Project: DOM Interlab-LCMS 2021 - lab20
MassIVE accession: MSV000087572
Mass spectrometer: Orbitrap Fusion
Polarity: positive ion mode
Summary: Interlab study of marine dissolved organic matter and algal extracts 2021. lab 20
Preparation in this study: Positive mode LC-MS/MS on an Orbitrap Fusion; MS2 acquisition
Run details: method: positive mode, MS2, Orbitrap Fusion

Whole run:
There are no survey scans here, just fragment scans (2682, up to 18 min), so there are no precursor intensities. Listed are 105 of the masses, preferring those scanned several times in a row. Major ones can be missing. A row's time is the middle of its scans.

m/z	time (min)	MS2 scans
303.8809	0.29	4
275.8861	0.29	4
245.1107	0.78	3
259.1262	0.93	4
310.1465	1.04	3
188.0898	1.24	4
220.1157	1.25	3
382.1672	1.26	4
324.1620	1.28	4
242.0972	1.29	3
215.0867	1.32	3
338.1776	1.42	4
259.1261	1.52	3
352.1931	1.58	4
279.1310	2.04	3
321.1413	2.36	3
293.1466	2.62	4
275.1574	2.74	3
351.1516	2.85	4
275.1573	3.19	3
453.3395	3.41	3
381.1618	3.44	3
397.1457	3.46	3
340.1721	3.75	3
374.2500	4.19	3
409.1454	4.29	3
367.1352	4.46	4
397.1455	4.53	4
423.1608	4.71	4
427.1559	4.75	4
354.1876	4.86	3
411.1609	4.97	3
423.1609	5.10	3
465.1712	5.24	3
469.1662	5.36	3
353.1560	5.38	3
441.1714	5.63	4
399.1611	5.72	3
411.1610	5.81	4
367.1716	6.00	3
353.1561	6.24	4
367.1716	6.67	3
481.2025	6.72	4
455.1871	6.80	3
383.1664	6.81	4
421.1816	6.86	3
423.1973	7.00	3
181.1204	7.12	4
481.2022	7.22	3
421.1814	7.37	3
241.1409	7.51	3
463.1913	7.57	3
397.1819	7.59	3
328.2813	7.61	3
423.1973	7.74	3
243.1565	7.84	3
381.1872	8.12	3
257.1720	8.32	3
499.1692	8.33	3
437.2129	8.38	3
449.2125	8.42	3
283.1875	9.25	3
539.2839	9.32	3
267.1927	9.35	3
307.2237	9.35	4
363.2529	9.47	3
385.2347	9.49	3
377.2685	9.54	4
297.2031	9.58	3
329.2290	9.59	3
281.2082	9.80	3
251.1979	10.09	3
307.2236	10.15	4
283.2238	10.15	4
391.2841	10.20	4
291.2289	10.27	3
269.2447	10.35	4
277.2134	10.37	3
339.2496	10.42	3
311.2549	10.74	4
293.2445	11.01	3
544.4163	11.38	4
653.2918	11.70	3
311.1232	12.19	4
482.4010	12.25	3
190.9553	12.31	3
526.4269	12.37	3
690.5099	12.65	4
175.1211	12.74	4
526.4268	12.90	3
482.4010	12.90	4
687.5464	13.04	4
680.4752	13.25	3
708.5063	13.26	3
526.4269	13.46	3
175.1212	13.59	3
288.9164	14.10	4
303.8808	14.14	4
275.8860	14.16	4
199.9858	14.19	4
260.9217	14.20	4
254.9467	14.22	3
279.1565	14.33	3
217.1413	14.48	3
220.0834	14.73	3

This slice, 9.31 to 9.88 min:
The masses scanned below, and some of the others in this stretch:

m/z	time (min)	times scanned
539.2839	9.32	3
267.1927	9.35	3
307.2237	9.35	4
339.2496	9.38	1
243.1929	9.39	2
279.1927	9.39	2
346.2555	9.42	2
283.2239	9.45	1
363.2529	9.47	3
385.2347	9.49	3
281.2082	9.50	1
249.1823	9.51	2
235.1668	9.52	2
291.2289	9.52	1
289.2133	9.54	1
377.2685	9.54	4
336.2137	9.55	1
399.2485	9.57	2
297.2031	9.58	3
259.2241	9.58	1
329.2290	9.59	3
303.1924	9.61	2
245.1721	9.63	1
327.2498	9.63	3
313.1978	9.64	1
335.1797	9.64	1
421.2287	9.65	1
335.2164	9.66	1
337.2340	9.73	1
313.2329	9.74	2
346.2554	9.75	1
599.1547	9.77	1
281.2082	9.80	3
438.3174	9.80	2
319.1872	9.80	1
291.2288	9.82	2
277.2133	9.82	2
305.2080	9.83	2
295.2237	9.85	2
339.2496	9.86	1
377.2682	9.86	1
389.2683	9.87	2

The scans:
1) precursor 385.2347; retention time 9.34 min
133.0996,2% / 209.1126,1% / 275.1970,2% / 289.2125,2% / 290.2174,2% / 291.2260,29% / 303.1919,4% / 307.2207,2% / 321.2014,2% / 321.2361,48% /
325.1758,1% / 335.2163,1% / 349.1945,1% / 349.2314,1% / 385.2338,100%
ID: Tentative composition C19H38NaO4S+.
Assigned peaks:
- 291.2260 = C17H32NaO2+ (C2H6O2S lost)
- 307.2207 = C17H32NaO3+ (C2H6OS lost)
- 321.2361 = C18H34NaO3+ (CH4OS lost)
- 385.2338 = C19H38NaO4S+ precursor

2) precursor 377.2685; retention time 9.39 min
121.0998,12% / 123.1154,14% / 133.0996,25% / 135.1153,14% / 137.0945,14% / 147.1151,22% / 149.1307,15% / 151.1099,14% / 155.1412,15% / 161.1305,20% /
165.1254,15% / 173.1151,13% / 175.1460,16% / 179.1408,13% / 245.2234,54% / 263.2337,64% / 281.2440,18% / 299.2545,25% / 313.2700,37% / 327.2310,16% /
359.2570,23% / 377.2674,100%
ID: C20H41O4S+ fits the precursor's mass; [M+H]+ of C20H40O4S. Structure not assigned.
Assigned peaks:
- 121.0998 = C9H13+
- 123.1154 = C9H15+
- 133.0996 = C10H13+
- 135.1153 = C10H15+
- 137.0945 = C9H13O+
- 147.1151 = C11H15+
- 149.1307 = C11H17+
- 151.1099 = C10H15O+
- 155.1412 = C10H19O+
- 161.1305 = C12H17+
- 165.1254 = C11H17O+
- 173.1151 = C9H17O3+
- 175.1460 = C13H19+
- 179.1408 = C12H19O+
- 245.2234 = C18H29+
- 263.2337 = C18H31O+
- 281.2440 = C18H33O2+
- 299.2545 = C18H35O3+ (C2H6OS lost)
- 313.2700 = C19H37O3+ (CH4OS lost)
- 327.2310 = C19H35O2S+
- 359.2570 = C20H39O3S+ (H2O lost)
- 377.2674 = C20H41O4S+ precursor

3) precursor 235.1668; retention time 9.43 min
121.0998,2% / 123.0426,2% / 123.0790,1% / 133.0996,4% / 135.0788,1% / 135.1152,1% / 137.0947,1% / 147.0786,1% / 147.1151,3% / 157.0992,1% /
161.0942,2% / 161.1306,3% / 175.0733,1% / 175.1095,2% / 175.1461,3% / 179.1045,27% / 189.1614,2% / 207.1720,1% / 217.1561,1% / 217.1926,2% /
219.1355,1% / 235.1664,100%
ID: The ion is C15H23O2+.
Assigned peaks:
- 121.0998 = C9H13+
- 123.0426 = C7H7O2+
- 123.0790 = C8H11O+
- 133.0996 = C10H13+
- 135.1152 = C10H15+
- 147.1151 = C11H15+ (C4H8O2 lost)
- 161.0942 = C11H13O+ (C4H10O lost)
- 161.1306 = C12H17+ (C3H6O2 lost)
- 175.1095 = C12H15O+ (C3H8O lost)
- 175.1461 = C13H19+ (C2H4O2 lost)
- 179.1045 = C11H15O2+ (C4H8 lost)
- 189.1614 = C14H21+ (CH2O2 lost)
- 207.1720 = C14H23O+ (CO lost)
- 217.1561 = C15H21O+ (H2O lost)
- 235.1664 = C15H23O2+ precursor

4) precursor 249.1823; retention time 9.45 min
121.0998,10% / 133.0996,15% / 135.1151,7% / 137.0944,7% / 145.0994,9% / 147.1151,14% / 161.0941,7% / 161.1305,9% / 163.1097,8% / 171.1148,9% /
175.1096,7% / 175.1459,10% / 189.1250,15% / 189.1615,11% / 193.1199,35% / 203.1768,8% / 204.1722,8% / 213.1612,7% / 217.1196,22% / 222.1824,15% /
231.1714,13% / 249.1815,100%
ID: The ion is C16H25O2+.
Assigned peaks:
- 121.0998 = C9H13+
- 133.0996 = C10H13+
- 135.1151 = C10H15+
- 137.0944 = C9H13O+
- 145.0994 = C11H13+
- 147.1151 = C11H15+
- 161.0941 = C11H13O+ (C5H12O lost)
- 161.1305 = C12H17+ (C4H8O2 lost)
- 163.1097 = C11H15O+ (C5H10O lost)
- 171.1148 = C13H15+
- 175.1096 = C12H15O+ (C4H10O lost)
- 175.1459 = C13H19+ (C3H6O2 lost)
- 189.1250 = C13H17O+ (C3H8O lost)
- 189.1615 = C14H21+ (C2H4O2 lost)
- 193.1199 = C12H17O2+ (C4H8 lost)
- 203.1768 = C15H23+ (CH2O2 lost)
- 213.1612 = C16H21+ (2 H2O lost)
- 231.1714 = C16H23O+ (H2O lost)
- 249.1815 = C16H25O2+ precursor

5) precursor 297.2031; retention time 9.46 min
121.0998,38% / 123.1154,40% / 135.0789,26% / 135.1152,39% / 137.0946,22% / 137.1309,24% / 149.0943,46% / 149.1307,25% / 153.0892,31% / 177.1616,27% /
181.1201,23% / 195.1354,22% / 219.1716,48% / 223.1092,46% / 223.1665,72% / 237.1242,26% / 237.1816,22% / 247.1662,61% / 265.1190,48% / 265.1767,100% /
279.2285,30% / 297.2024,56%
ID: The ion is C17H29O4+.
Assigned peaks:
- 121.0998 = C9H13+
- 123.1154 = C9H15+
- 135.0789 = C9H11O+
- 135.1152 = C10H15+
- 137.0946 = C9H13O+
- 137.1309 = C10H17+
- 149.0943 = C10H13O+
- 149.1307 = C11H17+
- 153.0892 = C9H13O2+
- 177.1616 = C13H21+
- 181.1201 = C11H17O2+
- 195.1354 = C12H19O2+
- 219.1716 = C15H23O+ (C2H6O3 lost)
- 223.1665 = C14H23O2+ (C3H6O2 lost)
- 237.1816 = C15H25O2+ (C2H4O2 lost)
- 247.1662 = C16H23O2+
- 265.1767 = C16H25O3+ (CH4O lost)
- 297.2024 = C17H29O4+ precursor

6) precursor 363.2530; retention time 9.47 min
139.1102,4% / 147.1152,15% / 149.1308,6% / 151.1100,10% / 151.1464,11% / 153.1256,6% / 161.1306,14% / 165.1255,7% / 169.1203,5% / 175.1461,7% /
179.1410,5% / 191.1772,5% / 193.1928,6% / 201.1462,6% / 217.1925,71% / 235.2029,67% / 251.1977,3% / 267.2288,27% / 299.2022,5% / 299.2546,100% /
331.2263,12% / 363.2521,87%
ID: Tentative composition C19H39O4S+. This ion alone may not settle the call.
Assigned peaks:
- 147.1152 = C11H15+
- 149.1308 = C11H17+
- 151.1100 = C10H15O+
- 151.1464 = C11H19+
- 153.1256 = C10H17O+
- 161.1306 = C12H17+
- 165.1255 = C11H17O+
- 169.1203 = C10H17O2+
- 175.1461 = C13H19+
- 179.1410 = C12H19O+
- 191.1772 = C14H23+
- 193.1928 = C14H25+
- 201.1462 = C11H21O3+
- 217.1925 = C16H25+
- 235.2029 = C16H27O+
- 267.2288 = C17H31O2+
- 299.2546 = C18H35O3+ (CH4OS lost)
- 331.2263 = C18H35O3S+ (CH4O lost)
- 363.2521 = C19H39O4S+ precursor

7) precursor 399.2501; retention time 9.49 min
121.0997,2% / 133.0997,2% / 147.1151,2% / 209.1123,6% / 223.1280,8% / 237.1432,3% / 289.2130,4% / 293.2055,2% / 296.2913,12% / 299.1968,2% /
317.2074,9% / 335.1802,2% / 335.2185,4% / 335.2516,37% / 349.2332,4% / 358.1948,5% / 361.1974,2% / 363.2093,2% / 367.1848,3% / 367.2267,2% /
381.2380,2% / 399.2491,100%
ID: Low-mass fragments fit 133.0997 C10H13+, 121.0997 C9H13+.

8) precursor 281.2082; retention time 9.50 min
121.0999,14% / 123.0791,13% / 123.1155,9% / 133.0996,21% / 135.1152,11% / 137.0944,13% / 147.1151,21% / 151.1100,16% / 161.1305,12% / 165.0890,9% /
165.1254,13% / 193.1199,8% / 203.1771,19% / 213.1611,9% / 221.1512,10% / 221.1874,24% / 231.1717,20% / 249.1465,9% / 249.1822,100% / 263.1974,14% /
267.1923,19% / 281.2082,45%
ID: The ion is C17H29O3+.
Assigned peaks:
- 121.0999 = C9H13+
- 123.0791 = C8H11O+
- 123.1155 = C9H15+
- 133.0996 = C10H13+
- 135.1152 = C10H15+
- 137.0944 = C9H13O+
- 147.1151 = C11H15+
- 151.1100 = C10H15O+
- 161.1305 = C12H17+
- 165.0890 = C10H13O2+
- 165.1254 = C11H17O+
- 193.1199 = C12H17O2+ (C5H12O lost)
- 203.1771 = C15H23+ (C2H6O3 lost)
- 213.1611 = C16H21+
- 221.1512 = C14H21O2+ (C3H8O lost)
- 221.1874 = C15H25O+ (C2H4O2 lost)
- 231.1717 = C16H23O+
- 249.1822 = C16H25O2+ (CH4O lost)
- 263.1974 = C17H27O2+ (H2O lost)
- 267.1923 = C16H27O3+ (CH2 lost)
- 281.2082 = C17H29O3+ precursor

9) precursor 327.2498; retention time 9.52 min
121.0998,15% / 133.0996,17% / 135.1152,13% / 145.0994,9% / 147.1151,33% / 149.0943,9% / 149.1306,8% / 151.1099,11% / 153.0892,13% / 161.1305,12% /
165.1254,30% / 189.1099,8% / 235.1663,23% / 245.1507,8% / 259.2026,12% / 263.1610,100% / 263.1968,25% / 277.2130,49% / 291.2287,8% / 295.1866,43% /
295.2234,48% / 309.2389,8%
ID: Likely formula C19H34O4 ([M+H]+, ion C19H35O4+).
Assigned peaks:
- 121.0998 = C9H13+
- 133.0996 = C10H13+
- 135.1152 = C10H15+
- 145.0994 = C11H13+
- 147.1151 = C11H15+
- 149.0943 = C10H13O+
- 149.1306 = C11H17+
- 151.1099 = C10H15O+
- 153.0892 = C9H13O2+
- 161.1305 = C12H17+
- 165.1254 = C11H17O+
- 189.1099 = C9H17O4+
- 259.2026 = C18H27O+
- 263.1968 = C17H27O2+
- 277.2130 = C18H29O2+
- 291.2287 = C19H31O2+ (2 H2O lost)
- 295.2234 = C18H31O3+ (CH4O lost)
- 309.2389 = C19H33O3+ (H2O lost)

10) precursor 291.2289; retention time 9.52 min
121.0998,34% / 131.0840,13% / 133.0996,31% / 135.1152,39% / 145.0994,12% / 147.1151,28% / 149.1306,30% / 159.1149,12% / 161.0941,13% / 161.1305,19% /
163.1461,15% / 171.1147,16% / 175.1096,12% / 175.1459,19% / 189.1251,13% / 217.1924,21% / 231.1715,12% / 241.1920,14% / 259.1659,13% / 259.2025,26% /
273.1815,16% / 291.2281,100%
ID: The ion is C19H31O2+.
Assigned peaks:
- 121.0998 = C9H13+
- 131.0840 = C10H11+
- 133.0996 = C10H13+
- 135.1152 = C10H15+
- 145.0994 = C11H13+
- 147.1151 = C11H15+
- 149.1306 = C11H17+
- 159.1149 = C12H15+
- 161.0941 = C11H13O+
- 161.1305 = C12H17+
- 163.1461 = C12H19+
- 175.1096 = C12H15O+
- 175.1459 = C13H19+
- 189.1251 = C13H17O+
- 217.1924 = C16H25+ (C3H6O2 lost)
- 231.1715 = C16H23O+ (C3H8O lost)
- 241.1920 = C18H25+
- 259.2025 = C18H27O+ (CH4O lost)
- 291.2281 = C19H31O2+ precursor

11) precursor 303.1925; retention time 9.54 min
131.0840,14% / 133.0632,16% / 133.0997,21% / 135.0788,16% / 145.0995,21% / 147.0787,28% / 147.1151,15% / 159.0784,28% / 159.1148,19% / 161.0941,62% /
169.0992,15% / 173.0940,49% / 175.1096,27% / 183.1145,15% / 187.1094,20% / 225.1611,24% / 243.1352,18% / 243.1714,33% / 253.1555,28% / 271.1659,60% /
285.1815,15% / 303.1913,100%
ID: The ion is C19H27O3+.
Assigned peaks:
- 131.0840 = C10H11+
- 133.0632 = C9H9O+
- 133.0997 = C10H13+
- 135.0788 = C9H11O+
- 145.0995 = C11H13+
- 147.0787 = C10H11O+
- 147.1151 = C11H15+
- 159.0784 = C11H11O+
- 159.1148 = C12H15+
- 161.0941 = C11H13O+
- 169.0992 = C13H13+
- 173.0940 = C12H13O+
- 175.1096 = C12H15O+
- 183.1145 = C14H15+
- 187.1094 = C13H15O+
- 225.1611 = C17H21+ (C2H6O3 lost)
- 243.1352 = C16H19O2+ (C3H8O lost)
- 243.1714 = C17H23O+ (C2H4O2 lost)
- 253.1555 = C18H21O+
- 271.1659 = C18H23O2+ (CH4O lost)
- 285.1815 = C19H25O2+ (H2O lost)
- 303.1913 = C19H27O3+ precursor

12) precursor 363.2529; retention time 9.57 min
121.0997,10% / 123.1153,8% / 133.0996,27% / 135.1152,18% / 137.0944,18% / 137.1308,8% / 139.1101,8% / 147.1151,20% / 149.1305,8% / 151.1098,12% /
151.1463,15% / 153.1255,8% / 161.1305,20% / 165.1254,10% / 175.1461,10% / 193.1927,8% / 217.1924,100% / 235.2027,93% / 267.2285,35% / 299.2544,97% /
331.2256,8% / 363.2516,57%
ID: Tentative composition C19H39O4S+. This ion alone may not settle the call.
Assigned peaks:
- 121.0997 = C9H13+
- 123.1153 = C9H15+
- 133.0996 = C10H13+
- 135.1152 = C10H15+
- 137.0944 = C9H13O+
- 137.1308 = C10H17+
- 139.1101 = C9H15O+
- 147.1151 = C11H15+
- 149.1305 = C11H17+
- 151.1098 = C10H15O+
- 151.1463 = C11H19+
- 153.1255 = C10H17O+
- 161.1305 = C12H17+
- 165.1254 = C11H17O+
- 175.1461 = C13H19+
- 193.1927 = C14H25+
- 217.1924 = C16H25+
- 235.2027 = C16H27O+
- 267.2285 = C17H31O2+
- 299.2544 = C18H35O3+ (CH4OS lost)
- 331.2256 = C18H35O3S+ (CH4O lost)
- 363.2516 = C19H39O4S+ precursor

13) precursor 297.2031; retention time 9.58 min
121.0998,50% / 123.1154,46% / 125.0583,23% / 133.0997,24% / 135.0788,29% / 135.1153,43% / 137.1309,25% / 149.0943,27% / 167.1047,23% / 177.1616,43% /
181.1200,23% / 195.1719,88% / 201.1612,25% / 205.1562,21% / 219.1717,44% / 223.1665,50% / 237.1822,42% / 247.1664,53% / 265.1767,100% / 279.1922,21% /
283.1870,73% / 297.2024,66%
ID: The ion is C17H29O4+.
Assigned peaks:
- 121.0998 = C9H13+
- 123.1154 = C9H15+
- 125.0583 = C7H9O2+
- 133.0997 = C10H13+
- 135.0788 = C9H11O+
- 135.1153 = C10H15+
- 137.1309 = C10H17+
- 149.0943 = C10H13O+
- 167.1047 = C10H15O2+
- 177.1616 = C13H21+
- 181.1200 = C11H17O2+
- 195.1719 = C13H23O+
- 201.1612 = C15H21+
- 205.1562 = C14H21O+ (C3H8O3 lost)
- 219.1717 = C15H23O+ (C2H6O3 lost)
- 223.1665 = C14H23O2+ (C3H6O2 lost)
- 237.1822 = C15H25O2+ (C2H4O2 lost)
- 247.1664 = C16H23O2+
- 265.1767 = C16H25O3+ (CH4O lost)
- 279.1922 = C17H27O3+ (H2O lost)
- 283.1870 = C16H27O4+ (CH2 lost)
- 297.2024 = C17H29O4+ precursor

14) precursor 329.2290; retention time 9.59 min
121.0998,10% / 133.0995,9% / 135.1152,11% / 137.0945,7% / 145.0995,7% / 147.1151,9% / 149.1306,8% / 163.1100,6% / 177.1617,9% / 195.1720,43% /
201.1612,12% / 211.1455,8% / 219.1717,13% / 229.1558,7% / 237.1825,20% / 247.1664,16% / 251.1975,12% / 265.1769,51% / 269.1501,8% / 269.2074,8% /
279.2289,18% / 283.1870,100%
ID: Likely formula C18H32O5 ([M+H]+, ion C18H33O5+).
Assigned peaks:
- 121.0998 = C9H13+
- 133.0995 = C10H13+
- 135.1152 = C10H15+
- 137.0945 = C9H13O+
- 145.0995 = C11H13+
- 147.1151 = C11H15+
- 149.1306 = C11H17+
- 163.1100 = C11H15O+
- 177.1617 = C13H21+
- 195.1720 = C13H23O+
- 201.1612 = C15H21+
- 211.1455 = C16H19+
- 219.1717 = C15H23O+
- 229.1558 = C16H21O+
- 237.1825 = C15H25O2+ (C3H8O3 lost)
- 247.1664 = C16H23O2+
- 251.1975 = C16H27O2+ (C2H6O3 lost)
- 265.1769 = C16H25O3+
- 269.2074 = C16H29O3+ (C2H4O2 lost)
- 283.1870 = C16H27O4+ (C2H6O lost)

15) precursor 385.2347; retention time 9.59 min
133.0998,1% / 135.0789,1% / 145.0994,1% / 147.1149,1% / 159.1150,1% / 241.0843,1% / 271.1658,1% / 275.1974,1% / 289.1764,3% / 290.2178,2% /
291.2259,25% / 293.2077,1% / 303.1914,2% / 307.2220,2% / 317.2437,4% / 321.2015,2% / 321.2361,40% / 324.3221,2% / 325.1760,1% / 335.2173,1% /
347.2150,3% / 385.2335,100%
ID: Tentative composition C19H38NaO4S+.
Assigned peaks:
- 291.2259 = C17H32NaO2+ (C2H6O2S lost)
- 321.2361 = C18H34NaO3+ (CH4OS lost)
- 385.2335 = C19H38NaO4S+ precursor

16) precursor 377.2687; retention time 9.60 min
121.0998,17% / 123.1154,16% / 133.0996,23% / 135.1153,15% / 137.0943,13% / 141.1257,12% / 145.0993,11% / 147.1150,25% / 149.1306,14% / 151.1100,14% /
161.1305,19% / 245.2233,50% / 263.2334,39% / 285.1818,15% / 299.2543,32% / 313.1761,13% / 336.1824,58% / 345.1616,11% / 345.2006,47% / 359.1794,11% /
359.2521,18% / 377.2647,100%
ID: Low-mass fragments fit 161.1305 C12H17+, 151.1100 C10H15O+, 149.1306 C11H17+, 147.1150 C11H15+, 145.0993 C11H13+, 141.1257 C9H17O+, 137.0943 C9H13O+, 135.1153 C10H15+, 133.0996 C10H13+, 123.1154 C9H15+, 121.0998 C9H13+.

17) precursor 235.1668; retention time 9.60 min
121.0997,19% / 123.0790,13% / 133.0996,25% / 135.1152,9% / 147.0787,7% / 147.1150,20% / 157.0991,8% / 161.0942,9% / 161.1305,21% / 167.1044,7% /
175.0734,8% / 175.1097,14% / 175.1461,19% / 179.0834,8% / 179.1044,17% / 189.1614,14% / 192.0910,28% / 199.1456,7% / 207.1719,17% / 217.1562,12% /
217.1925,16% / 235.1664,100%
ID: The ion is C15H23O2+.
Assigned peaks:
- 121.0997 = C9H13+
- 123.0790 = C8H11O+
- 133.0996 = C10H13+
- 135.1152 = C10H15+
- 147.0787 = C10H11O+ (C5H12O lost)
- 147.1150 = C11H15+ (C4H8O2 lost)
- 157.0991 = C12H13+
- 161.0942 = C11H13O+ (C4H10O lost)
- 161.1305 = C12H17+ (C3H6O2 lost)
- 167.1044 = C10H15O2+ (C5H8 lost)
- 175.1097 = C12H15O+ (C3H8O lost)
- 175.1461 = C13H19+ (C2H4O2 lost)
- 179.1044 = C11H15O2+ (C4H8 lost)
- 189.1614 = C14H21+ (CH2O2 lost)
- 199.1456 = C15H19+ (2 H2O lost)
- 207.1719 = C14H23O+ (CO lost)
- 217.1562 = C15H21O+ (H2O lost)
- 235.1664 = C15H23O2+ precursor

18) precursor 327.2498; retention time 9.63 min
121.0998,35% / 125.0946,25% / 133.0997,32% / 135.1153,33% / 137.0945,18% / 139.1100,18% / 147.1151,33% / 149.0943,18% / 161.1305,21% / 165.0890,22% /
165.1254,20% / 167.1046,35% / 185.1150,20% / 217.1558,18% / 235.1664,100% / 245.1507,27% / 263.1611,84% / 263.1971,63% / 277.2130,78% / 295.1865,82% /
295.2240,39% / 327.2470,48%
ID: Likely formula C19H34O4 ([M+H]+, ion C19H35O4+).
Assigned peaks:
- 121.0998 = C9H13+
- 125.0946 = C8H13O+
- 133.0997 = C10H13+
- 135.1153 = C10H15+
- 137.0945 = C9H13O+
- 139.1100 = C9H15O+
- 147.1151 = C11H15+
- 149.0943 = C10H13O+
- 161.1305 = C12H17+
- 165.0890 = C10H13O2+
- 165.1254 = C11H17O+
- 167.1046 = C10H15O2+
- 185.1150 = C10H17O3+
- 263.1971 = C17H27O2+
- 277.2130 = C18H29O2+
- 295.2240 = C18H31O3+ (CH4O lost)
- 327.2470 = C19H35O4+ precursor

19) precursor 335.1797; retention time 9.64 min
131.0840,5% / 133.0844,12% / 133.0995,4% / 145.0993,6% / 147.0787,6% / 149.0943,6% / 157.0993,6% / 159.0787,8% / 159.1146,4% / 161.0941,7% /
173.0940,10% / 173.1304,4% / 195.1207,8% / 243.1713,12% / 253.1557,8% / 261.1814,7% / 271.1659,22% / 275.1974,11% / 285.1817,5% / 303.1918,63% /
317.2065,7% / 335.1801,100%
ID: Tentative composition C17H28NaO5+. This ion alone may not settle the call.

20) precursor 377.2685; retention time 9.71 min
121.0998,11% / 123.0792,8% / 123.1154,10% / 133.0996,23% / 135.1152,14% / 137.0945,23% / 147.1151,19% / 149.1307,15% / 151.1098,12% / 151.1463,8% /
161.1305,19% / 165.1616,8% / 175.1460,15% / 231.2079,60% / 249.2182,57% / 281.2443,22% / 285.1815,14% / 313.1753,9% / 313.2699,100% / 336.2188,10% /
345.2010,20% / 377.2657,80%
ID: Candidate ion formulas, none certain: C20H41O4S+ 0.67. Top candidate: [M+H]+ of C20H40O4S. If C20H41O4S+: peaks explained: 313.2699 C19H37O3+, 281.2443 C18H33O2+, 249.2182 C17H29O+, 231.2079 C17H27+, 175.1460 C13H19+, 165.1616 C12H21+, 161.1305 C12H17+, 151.1463 C11H19+, 151.1098 C10H15O+, 149.1307 C11H17+, 147.1151 C11H15+, 137.0945 C9H13O+, 135.1152 C10H15+, 133.0996 C10H13+, 123.1154 C9H15+, 123.0792 C8H11O+, 121.0998 C9H13+.

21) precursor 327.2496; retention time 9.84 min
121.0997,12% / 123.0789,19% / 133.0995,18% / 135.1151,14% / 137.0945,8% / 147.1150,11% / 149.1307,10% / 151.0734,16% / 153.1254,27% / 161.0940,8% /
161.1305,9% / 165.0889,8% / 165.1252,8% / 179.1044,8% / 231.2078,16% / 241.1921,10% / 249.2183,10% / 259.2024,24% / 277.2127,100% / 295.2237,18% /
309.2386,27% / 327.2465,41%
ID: Likely formula C19H34O4 ([M+H]+, ion C19H35O4+). A better scan would help confirm this.
Assigned peaks:
- 121.0997 = C9H13+
- 123.0789 = C8H11O+
- 133.0995 = C10H13+
- 135.1151 = C10H15+
- 137.0945 = C9H13O+
- 147.1150 = C11H15+
- 149.1307 = C11H17+
- 151.0734 = C9H11O2+
- 153.1254 = C10H17O+
- 161.0940 = C11H13O+
- 161.1305 = C12H17+
- 165.0889 = C10H13O2+
- 165.1252 = C11H17O+
- 179.1044 = C11H15O2+
- 231.2078 = C17H27+
- 241.1921 = C18H25+
- 249.2183 = C17H29O+ (C2H6O3 lost)
- 259.2024 = C18H27O+
- 277.2127 = C18H29O2+
- 295.2237 = C18H31O3+ (CH4O lost)
- 309.2386 = C19H33O3+ (H2O lost)
- 327.2465 = C19H35O4+ precursor

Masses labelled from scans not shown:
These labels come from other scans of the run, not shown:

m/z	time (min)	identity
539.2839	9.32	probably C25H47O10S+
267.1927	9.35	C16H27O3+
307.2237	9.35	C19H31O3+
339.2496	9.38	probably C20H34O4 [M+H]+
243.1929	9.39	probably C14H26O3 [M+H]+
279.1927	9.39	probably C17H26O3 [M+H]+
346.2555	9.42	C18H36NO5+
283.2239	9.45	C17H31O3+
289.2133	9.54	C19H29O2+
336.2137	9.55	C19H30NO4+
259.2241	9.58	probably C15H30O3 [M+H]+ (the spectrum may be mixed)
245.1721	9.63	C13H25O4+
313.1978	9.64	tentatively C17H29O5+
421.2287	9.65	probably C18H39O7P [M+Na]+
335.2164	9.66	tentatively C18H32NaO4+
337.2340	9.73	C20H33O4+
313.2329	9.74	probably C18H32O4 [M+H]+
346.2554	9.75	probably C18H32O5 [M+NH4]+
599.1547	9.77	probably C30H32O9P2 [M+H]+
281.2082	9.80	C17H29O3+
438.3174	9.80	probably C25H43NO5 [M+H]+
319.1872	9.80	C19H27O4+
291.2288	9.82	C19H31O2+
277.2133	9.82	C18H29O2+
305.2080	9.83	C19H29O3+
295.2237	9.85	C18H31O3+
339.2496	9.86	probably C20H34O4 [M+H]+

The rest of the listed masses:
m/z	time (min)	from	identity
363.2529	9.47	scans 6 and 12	tentatively C19H39O4S+
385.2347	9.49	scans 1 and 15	tentatively C19H38NaO4S+
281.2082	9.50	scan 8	C17H29O3+
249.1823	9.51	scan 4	C16H25O2+
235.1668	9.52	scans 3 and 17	C15H23O2+
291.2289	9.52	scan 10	C19H31O2+
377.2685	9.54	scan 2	probably C20H40O4S [M+H]+
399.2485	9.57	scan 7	unassigned
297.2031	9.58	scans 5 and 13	C17H29O4+
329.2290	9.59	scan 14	probably C18H32O5 [M+H]+
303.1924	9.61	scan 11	C19H27O3+
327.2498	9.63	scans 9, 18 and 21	probably C19H34O4 [M+H]+
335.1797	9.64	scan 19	tentatively C17H28NaO5+
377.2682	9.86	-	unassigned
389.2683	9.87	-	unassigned